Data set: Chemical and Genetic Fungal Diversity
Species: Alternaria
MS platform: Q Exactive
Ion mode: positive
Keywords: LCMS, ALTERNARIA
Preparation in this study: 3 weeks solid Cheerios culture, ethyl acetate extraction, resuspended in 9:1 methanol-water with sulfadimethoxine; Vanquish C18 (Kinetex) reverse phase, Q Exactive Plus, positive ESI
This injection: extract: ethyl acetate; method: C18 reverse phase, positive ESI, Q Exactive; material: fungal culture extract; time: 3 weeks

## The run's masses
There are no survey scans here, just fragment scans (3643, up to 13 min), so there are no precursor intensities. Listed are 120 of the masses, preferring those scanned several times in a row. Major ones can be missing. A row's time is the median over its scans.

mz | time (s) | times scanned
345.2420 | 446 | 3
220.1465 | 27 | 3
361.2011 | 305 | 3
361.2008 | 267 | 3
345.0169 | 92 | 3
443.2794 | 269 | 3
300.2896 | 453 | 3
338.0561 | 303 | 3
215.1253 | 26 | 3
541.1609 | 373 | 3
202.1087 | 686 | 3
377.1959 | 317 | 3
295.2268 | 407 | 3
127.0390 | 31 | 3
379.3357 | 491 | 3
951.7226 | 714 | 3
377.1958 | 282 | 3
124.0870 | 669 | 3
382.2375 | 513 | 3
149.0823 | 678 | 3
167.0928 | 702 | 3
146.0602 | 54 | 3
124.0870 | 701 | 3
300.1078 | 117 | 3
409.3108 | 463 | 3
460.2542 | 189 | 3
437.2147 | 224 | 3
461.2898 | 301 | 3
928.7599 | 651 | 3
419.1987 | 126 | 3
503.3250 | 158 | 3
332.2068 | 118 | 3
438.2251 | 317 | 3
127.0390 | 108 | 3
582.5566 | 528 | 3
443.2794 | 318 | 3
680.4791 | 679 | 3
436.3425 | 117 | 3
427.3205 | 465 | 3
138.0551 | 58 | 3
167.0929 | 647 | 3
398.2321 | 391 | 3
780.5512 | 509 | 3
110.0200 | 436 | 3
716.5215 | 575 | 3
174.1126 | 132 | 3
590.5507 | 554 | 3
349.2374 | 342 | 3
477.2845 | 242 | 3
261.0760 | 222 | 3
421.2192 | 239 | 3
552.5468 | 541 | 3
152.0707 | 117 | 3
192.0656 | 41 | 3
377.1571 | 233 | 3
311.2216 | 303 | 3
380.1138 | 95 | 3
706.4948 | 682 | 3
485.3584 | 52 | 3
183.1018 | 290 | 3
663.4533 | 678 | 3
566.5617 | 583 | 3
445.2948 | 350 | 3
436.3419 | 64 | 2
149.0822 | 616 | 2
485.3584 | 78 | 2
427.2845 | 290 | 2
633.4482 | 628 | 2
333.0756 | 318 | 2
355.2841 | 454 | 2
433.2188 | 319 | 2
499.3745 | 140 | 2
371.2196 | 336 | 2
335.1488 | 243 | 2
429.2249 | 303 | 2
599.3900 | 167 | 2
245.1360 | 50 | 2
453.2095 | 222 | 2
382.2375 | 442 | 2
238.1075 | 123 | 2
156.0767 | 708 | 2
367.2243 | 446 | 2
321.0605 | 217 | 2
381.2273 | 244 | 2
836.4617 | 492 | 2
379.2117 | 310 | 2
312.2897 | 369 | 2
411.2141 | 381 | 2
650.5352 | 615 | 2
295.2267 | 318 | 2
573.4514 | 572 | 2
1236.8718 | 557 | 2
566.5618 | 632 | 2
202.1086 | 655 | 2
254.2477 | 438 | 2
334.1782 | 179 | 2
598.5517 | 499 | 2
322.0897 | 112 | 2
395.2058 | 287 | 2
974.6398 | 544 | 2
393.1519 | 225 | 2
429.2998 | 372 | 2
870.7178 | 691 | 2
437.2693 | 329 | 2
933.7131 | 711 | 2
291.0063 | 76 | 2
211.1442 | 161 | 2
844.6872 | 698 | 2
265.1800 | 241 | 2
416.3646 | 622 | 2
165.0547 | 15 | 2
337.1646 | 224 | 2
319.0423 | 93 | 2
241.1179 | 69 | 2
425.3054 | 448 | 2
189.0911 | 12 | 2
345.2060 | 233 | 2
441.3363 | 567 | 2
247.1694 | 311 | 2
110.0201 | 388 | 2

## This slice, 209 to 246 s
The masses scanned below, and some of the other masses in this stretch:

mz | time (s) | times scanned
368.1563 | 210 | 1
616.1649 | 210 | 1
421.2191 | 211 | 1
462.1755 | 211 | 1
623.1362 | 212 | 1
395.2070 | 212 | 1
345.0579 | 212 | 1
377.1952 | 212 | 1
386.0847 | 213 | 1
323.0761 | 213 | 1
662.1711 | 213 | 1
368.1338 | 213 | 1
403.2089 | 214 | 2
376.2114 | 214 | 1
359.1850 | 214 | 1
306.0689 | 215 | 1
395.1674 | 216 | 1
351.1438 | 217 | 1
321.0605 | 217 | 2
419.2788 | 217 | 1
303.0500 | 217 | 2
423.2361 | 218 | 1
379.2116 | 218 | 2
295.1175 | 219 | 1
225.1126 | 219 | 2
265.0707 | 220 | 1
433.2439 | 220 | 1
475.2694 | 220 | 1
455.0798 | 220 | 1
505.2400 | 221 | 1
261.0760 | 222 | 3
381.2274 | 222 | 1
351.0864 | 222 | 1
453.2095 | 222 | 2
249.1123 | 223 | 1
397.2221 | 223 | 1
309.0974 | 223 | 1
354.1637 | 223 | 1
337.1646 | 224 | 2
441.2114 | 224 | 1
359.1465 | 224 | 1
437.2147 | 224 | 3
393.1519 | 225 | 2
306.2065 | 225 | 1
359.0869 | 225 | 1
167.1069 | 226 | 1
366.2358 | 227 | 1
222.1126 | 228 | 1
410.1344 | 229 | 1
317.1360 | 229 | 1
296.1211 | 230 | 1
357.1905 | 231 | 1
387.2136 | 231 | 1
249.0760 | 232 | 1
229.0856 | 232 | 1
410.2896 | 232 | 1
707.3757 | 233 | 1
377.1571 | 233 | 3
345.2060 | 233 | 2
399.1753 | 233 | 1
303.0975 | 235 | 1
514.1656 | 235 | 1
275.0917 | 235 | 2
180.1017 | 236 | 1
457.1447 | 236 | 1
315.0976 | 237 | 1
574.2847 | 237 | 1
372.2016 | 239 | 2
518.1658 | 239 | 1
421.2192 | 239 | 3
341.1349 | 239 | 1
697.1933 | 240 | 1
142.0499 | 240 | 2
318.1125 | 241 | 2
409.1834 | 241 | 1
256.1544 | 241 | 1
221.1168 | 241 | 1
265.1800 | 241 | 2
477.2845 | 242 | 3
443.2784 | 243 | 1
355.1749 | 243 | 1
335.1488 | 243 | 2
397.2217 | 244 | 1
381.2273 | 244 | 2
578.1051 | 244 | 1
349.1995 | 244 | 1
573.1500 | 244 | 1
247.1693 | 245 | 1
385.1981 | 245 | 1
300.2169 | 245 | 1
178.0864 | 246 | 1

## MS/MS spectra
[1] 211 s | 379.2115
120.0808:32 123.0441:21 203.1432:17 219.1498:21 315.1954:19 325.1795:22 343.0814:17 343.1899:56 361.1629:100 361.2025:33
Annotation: Losses from the precursor: 2 H2O to 343.1899, 3 H2O to 325.1795, CH2O2 + H2O to 315.1954. Fragments with one fitting formula: 123.0441 C7H7O2+, 120.0808 C8H10N+. Often a marker: 120.0808 (phenylalanine immonium); isomers are possible. No formula scored well. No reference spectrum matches.

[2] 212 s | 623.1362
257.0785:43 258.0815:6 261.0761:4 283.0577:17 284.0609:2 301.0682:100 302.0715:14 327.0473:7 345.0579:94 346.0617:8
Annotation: Tentative composition C29H28NaO14+. Another ion of the same compound would help confirm this.
Peak assignments:
  257.0785 C13H14NaO4+
  283.0577 C14H12NaO5+
  301.0682 C14H14NaO6+
  327.0473 C15H12NaO7+
  345.0579 C15H14NaO8+

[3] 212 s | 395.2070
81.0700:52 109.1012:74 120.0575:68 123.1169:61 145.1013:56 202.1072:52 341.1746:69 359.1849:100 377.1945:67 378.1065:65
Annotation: Likely formula C21H30O7 ([M+H]+, ion C21H31O7+).
Peak assignments:
  81.0700 C6H9+
  109.1012 C8H13+
  120.0575 C8H8O+•
  123.1169 C9H15+
  145.1013 C11H13+
  341.1746 C21H25O4+
  359.1849 C21H27O5+

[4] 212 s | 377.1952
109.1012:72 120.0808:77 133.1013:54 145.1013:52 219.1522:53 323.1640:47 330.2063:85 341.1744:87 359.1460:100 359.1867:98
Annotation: Appears at about the same time as scan 3, and the two masses fit one molecule, C21H30O7, as [M+H]+ there and [M+H-H2O]+ here. From this scan alone: Losses from the precursor: 2 H2O to 341.1744, 3 H2O to 323.1640. Fragments with one fitting formula: 145.1013 C11H13+, 133.1013 C10H13+, 120.0808 C8H10N+, 109.1012 C8H13+. Often a marker: 120.0808 (phenylalanine immonium); isomers are possible. No formula scored well. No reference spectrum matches.

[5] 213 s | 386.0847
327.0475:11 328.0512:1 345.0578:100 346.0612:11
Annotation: Tentative composition C17H17NNaO8+. Another ion of the same compound would help confirm this.
Peak assignments:
  327.0475 C15H12NaO7+
  345.0578 C15H14NaO8+

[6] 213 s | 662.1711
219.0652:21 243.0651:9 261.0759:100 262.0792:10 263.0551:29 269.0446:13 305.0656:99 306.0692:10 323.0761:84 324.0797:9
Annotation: Likely formula C15H14O8 ([2M+NH4]+, ion C30H32NO16+). Another ion of the same compound would help confirm this.
Peak assignments:
  219.0652 C12H11O4+
  243.0651 C14H11O4+
  261.0759 C14H13O5+
  263.0551 C13H11O6+
  269.0446 C15H9O5+
  305.0656 C15H13O7+
  323.0761 C15H15O8+

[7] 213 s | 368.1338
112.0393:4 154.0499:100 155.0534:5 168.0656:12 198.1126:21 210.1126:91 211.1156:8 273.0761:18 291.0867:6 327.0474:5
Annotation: Tentative composition C17H22NO8+. A better scan would help confirm this.
Peak assignments:
  154.0499 C7H8NO3+
  168.0656 C8H10NO3+
  198.1126 C10H16NO3+
  210.1126 C11H16NO3+
  273.0761 C15H13O5+
  291.0867 C15H15O6+

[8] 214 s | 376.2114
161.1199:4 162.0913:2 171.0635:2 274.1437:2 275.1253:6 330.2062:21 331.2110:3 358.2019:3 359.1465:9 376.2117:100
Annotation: Tentative composition C21H30NO5+.
Peak assignments:
  161.1199 C11H15N+•
  162.0913 C10H12NO+
  274.1437 C16H20NO3+
  330.2062 C20H28NO3+
  358.2019 C21H28NO4+
  376.2117 C21H30NO5+ (precursor)
Structure candidates for C21H29NO5 [M+H]+, most likely first:
  CCC1C2C(CCCN3C(C4CCC(=O)O4)CCC23)OC12C=C(C)C(=O)O2 (0.19)
  none of these (0.81)

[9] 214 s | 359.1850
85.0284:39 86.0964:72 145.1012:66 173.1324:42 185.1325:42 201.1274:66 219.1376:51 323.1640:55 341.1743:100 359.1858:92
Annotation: Appears at about the same time as scan 3, and the two masses fit one molecule, C21H30O7, as [M+H]+ there and [M+H-2H2O]+ here. From this scan alone: Losses from the precursor: H2O to 341.1743, 2 H2O to 323.1640. Fragments with one fitting formula: 173.1324 C13H17+, 145.1012 C11H13+, 86.0964 C5H12N+, 85.0284 C4H5O2+. Often a marker: 86.0964 (leucine or isoleucine immonium); isomers are possible. No formula scored well. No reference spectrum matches.

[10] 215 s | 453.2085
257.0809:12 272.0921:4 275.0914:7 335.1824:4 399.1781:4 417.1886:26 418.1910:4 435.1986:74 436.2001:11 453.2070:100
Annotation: Likely formula C21H34O9 ([M+Na]+, ion C21H34NaO9+).
Peak assignments:
  335.1824 C17H28NaO5+
  435.1986 C21H32NaO8+
  453.2070 C21H34NaO9+ (precursor)

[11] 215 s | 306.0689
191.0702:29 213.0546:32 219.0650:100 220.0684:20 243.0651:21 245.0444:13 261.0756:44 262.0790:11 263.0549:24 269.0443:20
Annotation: Likely formula C15H12O7 ([M+H]+, ion C15H13O7+). The selected precursor is its M+1 isotope peak.

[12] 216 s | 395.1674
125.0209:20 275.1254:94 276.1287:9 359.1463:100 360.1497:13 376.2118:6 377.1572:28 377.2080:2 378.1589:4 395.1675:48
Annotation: Likely formula C18H28O8 ([M+Na]+, ion C18H28NaO8+).
Peak assignments:
  125.0209 C4H6NaO3+
  275.1254 C14H20NaO4+
  377.1572 C18H26NaO7+
  395.1675 C18H28NaO8+ (precursor)

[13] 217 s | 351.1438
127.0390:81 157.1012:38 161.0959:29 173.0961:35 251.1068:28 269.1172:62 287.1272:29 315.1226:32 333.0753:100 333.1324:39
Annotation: Likely formula C18H22O7 ([M+H]+, ion C18H23O7+).
Peak assignments:
  127.0390 C6H7O3+
  157.1012 C12H13+
  161.0959 C11H13O+
  173.0961 C12H13O+
  251.1068 C17H15O2+
  269.1172 C17H17O3+
  287.1272 C17H19O4+
  315.1226 C18H19O5+
  333.1324 C18H21O6+

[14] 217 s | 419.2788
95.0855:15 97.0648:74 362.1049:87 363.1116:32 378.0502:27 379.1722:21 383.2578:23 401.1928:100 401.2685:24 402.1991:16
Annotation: Likely formula C25H38O5 ([M+H]+, ion C25H39O5+).

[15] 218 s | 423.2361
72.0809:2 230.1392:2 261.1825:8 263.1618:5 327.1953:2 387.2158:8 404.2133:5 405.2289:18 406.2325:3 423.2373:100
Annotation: Likely formula C21H36O7 ([M+Na]+, ion C21H36NaO7+).

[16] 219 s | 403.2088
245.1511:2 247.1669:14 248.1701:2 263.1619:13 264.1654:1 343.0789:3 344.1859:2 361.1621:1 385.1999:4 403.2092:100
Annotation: Likely formula C21H32O6 ([M+Na]+, ion C21H32NaO6+). A better scan would help confirm this.
Peak assignments:
  245.1511 C14H22NaO2+
  247.1669 C14H24NaO2+
  263.1619 C14H24NaO3+
  361.1621 C18H26NaO6+
  385.1999 C21H30NaO5+
  403.2092 C21H32NaO6+ (precursor)
Structure candidates for C21H32O6 [M+Na]+, most likely first:
  Tricycloalterfurene C, CC(=CC1CC2(C)OC3=C(CC2O1)C(=O)CCC3O)CCC(O)C(C)(C)O (0.11)
  Tricycloalterfurene D, CC(=CC1CC2(C)OC3=C(CC2O1)C(=O)C(O)CC3)CCC(O)C(C)(C)O (0.11)
  CC1CC(=O)C2=C(O1)OC1(C)CCC3(O)C(C)(C)C(O)CC(O)C3(C)C1C2 (0.05)
  none of these (0.73)

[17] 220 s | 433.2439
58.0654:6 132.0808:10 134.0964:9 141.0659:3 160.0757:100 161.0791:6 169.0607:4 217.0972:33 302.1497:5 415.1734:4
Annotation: Tentative composition C22H33N4O5+.
Peak assignments:
  58.0654 C3H8N+
  132.0808 C9H10N+
  134.0964 C9H12N+
  160.0757 C10H10NO+
  169.0607 C7H9N2O3+
  217.0972 C12H13N2O2+
  302.1497 C16H20N3O3+
Structure candidates for C22H32N4O5 [M+H]+, most likely first:
  CC(C)CC1NC(=O)C(C)N(C)C(=O)CNC(=O)C(C(O)c2ccccc2)N(C)C1=O (0.22)
  none of these (0.78)

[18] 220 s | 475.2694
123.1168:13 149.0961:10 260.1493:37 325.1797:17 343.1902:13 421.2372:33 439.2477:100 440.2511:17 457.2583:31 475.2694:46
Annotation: Tentative composition C27H39O7+.
Peak assignments:
  123.1168 C9H15+
  149.0961 C10H13O+
  325.1797 C21H25O3+
  343.1902 C21H27O4+
  421.2372 C27H33O4+
  439.2477 C27H35O5+
  457.2583 C27H37O6+
  475.2694 C27H39O7+ (precursor)

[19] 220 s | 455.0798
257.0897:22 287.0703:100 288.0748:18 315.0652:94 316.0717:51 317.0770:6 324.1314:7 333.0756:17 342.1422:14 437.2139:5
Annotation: No formula scored well. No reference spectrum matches.

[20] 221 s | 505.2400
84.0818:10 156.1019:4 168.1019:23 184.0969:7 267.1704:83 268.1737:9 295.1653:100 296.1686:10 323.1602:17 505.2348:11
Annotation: Candidate ion formulas, none certain: C23H41N2O6S2+, score 0.44. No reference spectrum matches.

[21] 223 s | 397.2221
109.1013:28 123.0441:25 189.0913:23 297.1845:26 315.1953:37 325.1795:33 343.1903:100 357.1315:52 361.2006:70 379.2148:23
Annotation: Likely formula C21H32O7 ([M+H]+, ion C21H33O7+).
Peak assignments:
  109.1013 C8H13+
  123.0441 C7H7O2+
  189.0913 C12H13O2+
  297.1845 C20H25O2+
  315.1953 C20H27O3+
  325.1795 C21H25O3+
  343.1903 C21H27O4+
  361.2006 C21H29O5+

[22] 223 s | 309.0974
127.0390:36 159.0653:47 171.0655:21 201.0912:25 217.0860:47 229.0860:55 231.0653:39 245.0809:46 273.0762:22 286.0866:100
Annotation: Likely formula C15H16O7 ([M+H]+, ion C15H17O7+).
Peak assignments:
  127.0390 C6H7O3+
  159.0653 C7H11O4+
  171.0655 C8H11O4+
  201.0912 C13H13O2+
  217.0860 C13H13O3+
  229.0860 C14H13O3+
  231.0653 C13H11O4+
  245.0809 C14H13O4+
  273.0762 C15H13O5+

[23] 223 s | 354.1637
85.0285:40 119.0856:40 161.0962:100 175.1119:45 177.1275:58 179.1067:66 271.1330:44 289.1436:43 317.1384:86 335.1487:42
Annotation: Fragments with one fitting formula: 119.0856 C9H11+, 85.0285 C4H5O2+. No formula scored well. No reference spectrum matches.

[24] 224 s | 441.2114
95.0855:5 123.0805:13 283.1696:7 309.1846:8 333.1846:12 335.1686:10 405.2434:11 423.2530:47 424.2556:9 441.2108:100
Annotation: Tentative composition C21H30N4NaO5+. A better scan would help confirm this.

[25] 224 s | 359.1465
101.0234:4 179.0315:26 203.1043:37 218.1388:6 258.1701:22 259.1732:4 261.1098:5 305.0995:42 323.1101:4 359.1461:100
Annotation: Likely formula C18H24O6 ([M+Na]+, ion C18H24NaO6+).
Peak assignments:
  101.0234 C4H5O3+
  179.0315 C7H8NaO4+
  203.1043 C11H16NaO2+
  261.1098 C13H18NaO4+
  305.0995 C14H18NaO6+
  359.1461 C18H24NaO6+ (precursor)

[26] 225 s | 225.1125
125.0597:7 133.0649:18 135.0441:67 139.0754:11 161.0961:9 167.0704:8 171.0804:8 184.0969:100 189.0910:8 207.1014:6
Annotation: Likely formula C12H16O4 ([M+H]+, ion C12H17O4+). Much of the strong signal is not assigned to this ion.

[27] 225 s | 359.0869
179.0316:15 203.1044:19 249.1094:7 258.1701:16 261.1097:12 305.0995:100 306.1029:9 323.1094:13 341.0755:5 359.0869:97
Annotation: Losses from the precursor: HCl to 323.1094, H3PO4 to 261.1097. No formula scored well. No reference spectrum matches.

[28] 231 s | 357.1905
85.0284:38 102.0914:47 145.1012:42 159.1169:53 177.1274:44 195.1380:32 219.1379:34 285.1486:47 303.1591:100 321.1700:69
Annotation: Likely formula C18H28O7 ([M+H]+, ion C18H29O7+).
Peak assignments:
  85.0284 C4H5O2+
  145.1012 C11H13+
  159.1169 C12H15+
  177.1274 C12H17O+
  195.1380 C12H19O2+
  219.1379 C14H19O2+
  285.1486 C18H21O3+
  303.1591 C18H23O4+
  321.1700 C18H25O5+

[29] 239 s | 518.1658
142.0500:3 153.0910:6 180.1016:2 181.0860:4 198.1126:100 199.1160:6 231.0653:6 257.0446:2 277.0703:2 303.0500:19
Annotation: Level 4: C25H28NO11+.
Peak assignments:
  153.0910 C9H13O2+
  181.0860 C10H13O3+
  198.1126 C10H16NO3+
  231.0653 C13H11O4+
  303.0500 C15H11O7+

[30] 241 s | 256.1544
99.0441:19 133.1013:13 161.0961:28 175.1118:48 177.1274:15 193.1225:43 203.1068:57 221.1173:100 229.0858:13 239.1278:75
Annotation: Likely formula C13H18O4 ([M+NH4]+, ion C13H22NO4+).
Peak assignments:
  99.0441 C5H7O2+
  133.1013 C10H13+
  161.0961 C11H13O+
  175.1118 C12H15O+
  177.1274 C12H17O+
  193.1225 C12H17O2+
  203.1068 C13H15O2+
  221.1173 C13H17O3+
  239.1278 C13H19O4+
Structure candidates for C13H18O4 [M+NH4]+, most likely first:
  CC12CCC(O)(CC=CC3CC(=O)OC3C1)O2 (0.06)
  CC12CCC(=O)C(CCC(=O)O)C1CCC2=O (0.05)
  none of these (0.89)

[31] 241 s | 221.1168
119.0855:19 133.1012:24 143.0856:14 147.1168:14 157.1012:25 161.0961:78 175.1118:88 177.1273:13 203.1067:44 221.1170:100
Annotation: Elutes with scan 30, and together they fit one molecule, C13H18O4, as [M+NH4]+ there and [M+H-H2O]+ here. So this ion is probably C13H17O3+.
Peak assignments:
  119.0855 C9H11+
  133.1012 C10H13+
  143.0856 C11H11+
  147.1168 C11H15+
  157.1012 C12H13+
  161.0961 C11H13O+
  175.1118 C12H15O+
  177.1273 C12H17O+
  203.1067 C13H15O2+
  221.1170 C13H17O3+ (precursor)

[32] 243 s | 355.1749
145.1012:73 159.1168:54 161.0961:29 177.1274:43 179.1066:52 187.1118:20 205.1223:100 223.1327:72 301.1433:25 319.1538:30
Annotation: Likely formula C18H26O7 ([M+H]+, ion C18H27O7+).
Peak assignments:
  145.1012 C11H13+
  159.1168 C12H15+
  161.0961 C11H13O+
  177.1274 C12H17O+
  179.1066 C11H15O2+
  187.1118 C13H15O+
  205.1223 C13H17O2+
  223.1327 C13H19O3+
  301.1433 C18H21O4+
  319.1538 C18H23O5+

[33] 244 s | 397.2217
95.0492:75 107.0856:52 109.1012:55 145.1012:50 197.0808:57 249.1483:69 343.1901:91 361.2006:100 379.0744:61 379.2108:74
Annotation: Tentative composition C21H33O7+.
Peak assignments:
  95.0492 C6H7O+
  107.0856 C8H11+
  109.1012 C8H13+
  145.1012 C11H13+
  197.0808 C10H13O4+
  249.1483 C15H21O3+
  343.1901 C21H27O4+
  361.2006 C21H29O5+
  379.2108 C21H31O6+

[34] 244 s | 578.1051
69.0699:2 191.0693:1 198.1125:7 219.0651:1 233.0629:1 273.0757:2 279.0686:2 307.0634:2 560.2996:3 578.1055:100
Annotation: Ion formula C30H21NNaO10+; adduct and structure open. Another ion of the same compound would help confirm this.

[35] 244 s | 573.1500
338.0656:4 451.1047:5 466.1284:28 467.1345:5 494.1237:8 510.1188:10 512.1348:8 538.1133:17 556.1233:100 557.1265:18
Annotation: Likely formula C30H21NO10 ([M+NH4]+, ion C30H25N2O10+).
Peak assignments:
  338.0656 C18H12NO6+
  466.1284 C28H20NO6+
  494.1237 C29H20NO7+
  510.1188 C29H20NO8+
  512.1348 C29H22NO8+
  538.1133 C30H20NO9+
  556.1233 C30H22NO10+

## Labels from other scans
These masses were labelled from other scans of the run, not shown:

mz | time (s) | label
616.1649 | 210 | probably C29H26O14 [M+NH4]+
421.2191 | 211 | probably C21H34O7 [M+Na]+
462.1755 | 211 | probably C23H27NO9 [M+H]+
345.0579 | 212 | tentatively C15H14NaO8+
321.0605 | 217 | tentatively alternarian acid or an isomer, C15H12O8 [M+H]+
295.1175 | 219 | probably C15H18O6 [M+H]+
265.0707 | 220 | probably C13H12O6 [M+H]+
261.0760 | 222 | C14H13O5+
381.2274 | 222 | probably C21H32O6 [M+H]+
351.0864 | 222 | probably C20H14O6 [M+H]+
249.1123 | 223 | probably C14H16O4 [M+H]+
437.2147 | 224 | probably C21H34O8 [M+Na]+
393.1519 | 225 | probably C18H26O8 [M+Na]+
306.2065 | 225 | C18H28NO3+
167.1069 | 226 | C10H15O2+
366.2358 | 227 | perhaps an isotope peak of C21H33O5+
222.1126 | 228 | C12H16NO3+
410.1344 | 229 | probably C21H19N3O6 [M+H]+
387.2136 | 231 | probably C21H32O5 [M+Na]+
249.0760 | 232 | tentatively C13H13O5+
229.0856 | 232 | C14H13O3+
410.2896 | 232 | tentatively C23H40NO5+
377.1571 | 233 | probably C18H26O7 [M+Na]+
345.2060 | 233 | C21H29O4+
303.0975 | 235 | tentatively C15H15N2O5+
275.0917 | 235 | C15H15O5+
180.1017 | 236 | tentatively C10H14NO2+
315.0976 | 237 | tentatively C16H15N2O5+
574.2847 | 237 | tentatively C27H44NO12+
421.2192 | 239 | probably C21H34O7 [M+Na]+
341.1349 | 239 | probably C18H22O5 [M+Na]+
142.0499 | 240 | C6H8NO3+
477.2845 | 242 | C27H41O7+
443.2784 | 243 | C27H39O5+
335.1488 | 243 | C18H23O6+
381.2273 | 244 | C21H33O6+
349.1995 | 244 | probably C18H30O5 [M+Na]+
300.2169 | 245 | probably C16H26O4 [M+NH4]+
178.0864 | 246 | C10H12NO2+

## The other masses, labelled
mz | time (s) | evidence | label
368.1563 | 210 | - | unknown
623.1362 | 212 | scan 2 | tentatively C29H28NaO14+
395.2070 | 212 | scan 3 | probably C21H30O7 [M+H]+
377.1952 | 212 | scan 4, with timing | probably [M+H-H2O]+ of the molecule that gives 395.2070 (C21H30O7)
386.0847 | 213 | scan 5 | tentatively C17H17NNaO8+
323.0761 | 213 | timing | probably [M+H]+ of the molecule that gives 662.1711 (C15H14O8)
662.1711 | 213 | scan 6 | probably C15H14O8 [2M+NH4]+
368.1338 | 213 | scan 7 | tentatively C17H22NO8+
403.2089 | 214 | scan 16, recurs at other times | probably C21H32O6 [M+Na]+ (perhaps background, or a peak's tail)
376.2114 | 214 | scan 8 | tentatively C21H30NO5+
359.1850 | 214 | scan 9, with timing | probably [M+H-2H2O]+ of the molecule that gives 395.2070 (C21H30O7)
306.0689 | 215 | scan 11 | perhaps an isotope peak of C15H13O7+
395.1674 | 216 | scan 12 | probably C18H28O8 [M+Na]+
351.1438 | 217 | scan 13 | probably C18H22O7 [M+H]+
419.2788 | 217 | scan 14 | probably C25H38O5 [M+H]+
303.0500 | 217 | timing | probably [M+H-H2O]+ of the molecule that gives 321.0605 (tentatively alternarian acid or an isomer)
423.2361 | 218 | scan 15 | probably C21H36O7 [M+Na]+
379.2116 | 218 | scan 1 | unknown
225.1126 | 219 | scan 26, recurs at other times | probably C12H16O4 [M+H]+ (the spectrum may be mixed) (perhaps background, or a peak's tail)
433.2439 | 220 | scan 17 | tentatively C22H33N4O5+
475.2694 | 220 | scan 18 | tentatively C27H39O7+
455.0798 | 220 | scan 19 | unknown
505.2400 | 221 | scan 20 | unknown
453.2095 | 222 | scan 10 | probably C21H34O9 [M+Na]+
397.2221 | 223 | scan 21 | probably C21H32O7 [M+H]+
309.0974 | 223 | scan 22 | probably C15H16O7 [M+H]+
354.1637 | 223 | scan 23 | unknown
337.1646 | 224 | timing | probably [M+H]+ of the molecule that gives 359.1465 (C18H24O6)
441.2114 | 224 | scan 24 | tentatively C21H30N4NaO5+
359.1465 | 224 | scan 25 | probably C18H24O6 [M+Na]+
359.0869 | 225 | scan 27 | unknown
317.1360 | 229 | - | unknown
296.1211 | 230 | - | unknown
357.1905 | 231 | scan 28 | probably C18H28O7 [M+H]+
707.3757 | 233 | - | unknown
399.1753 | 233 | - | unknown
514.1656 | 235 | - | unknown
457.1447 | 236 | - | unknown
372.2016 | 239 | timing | probably [M+NH4]+ of the molecule that gives 355.1749 (C18H26O7)
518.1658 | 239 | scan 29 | C25H28NO11+
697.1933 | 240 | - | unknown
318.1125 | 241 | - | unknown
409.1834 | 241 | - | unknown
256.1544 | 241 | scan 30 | probably C13H18O4 [M+NH4]+
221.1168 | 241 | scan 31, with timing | probably [M+H-H2O]+ of the molecule that gives 256.1544 (C13H18O4)
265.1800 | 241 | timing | probably [M+H-H2O]+ of the molecule that gives 300.2169 (C16H26O4)
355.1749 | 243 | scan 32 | probably C18H26O7 [M+H]+
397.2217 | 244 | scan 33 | tentatively C21H33O7+
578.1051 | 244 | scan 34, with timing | probably [M+Na]+ of the molecule that gives 573.1500 (C30H21NO10)
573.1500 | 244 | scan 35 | probably C30H21NO10 [M+NH4]+
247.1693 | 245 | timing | probably [M+H-2H2O]+ of the molecule that gives 300.2169 (C16H26O4)
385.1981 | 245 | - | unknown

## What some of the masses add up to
- At 212 s, 3 masses probably come from one molecule, C21H30O7: 395.2070 [M+H]+, 377.1952 [M+H-H2O]+ and 359.1850 [M+H-2H2O]+.
- At 213 s, 2 masses probably come from one molecule, C15H14O8: 662.1711 [2M+NH4]+ and 323.0761 [M+H]+.
- At 217 s, 2 masses probably come from one molecule, tentatively alternarian acid or an isomer (C15H12O8): 321.0605 [M+H]+ and 303.0500 [M+H-H2O]+.
- At 224 s, 2 masses probably come from one molecule, C18H24O6: 359.1465 [M+Na]+ and 337.1646 [M+H]+.
- At 241 s, 2 masses probably come from one molecule, C13H18O4: 256.1544 [M+NH4]+ and 221.1168 [M+H-H2O]+.
- At 243 s, 2 masses probably come from one molecule, C18H26O7: 355.1749 [M+H]+ and 372.2016 [M+NH4]+.
- At 244 s, 2 masses probably come from one molecule, C30H21NO10: 573.1500 [M+NH4]+ and 578.1051 [M+Na]+.
- At 245 s, 3 masses probably come from one molecule, C16H26O4: 300.2169 [M+NH4]+, 265.1800 [M+H-H2O]+ and 247.1693 [M+H-2H2O]+.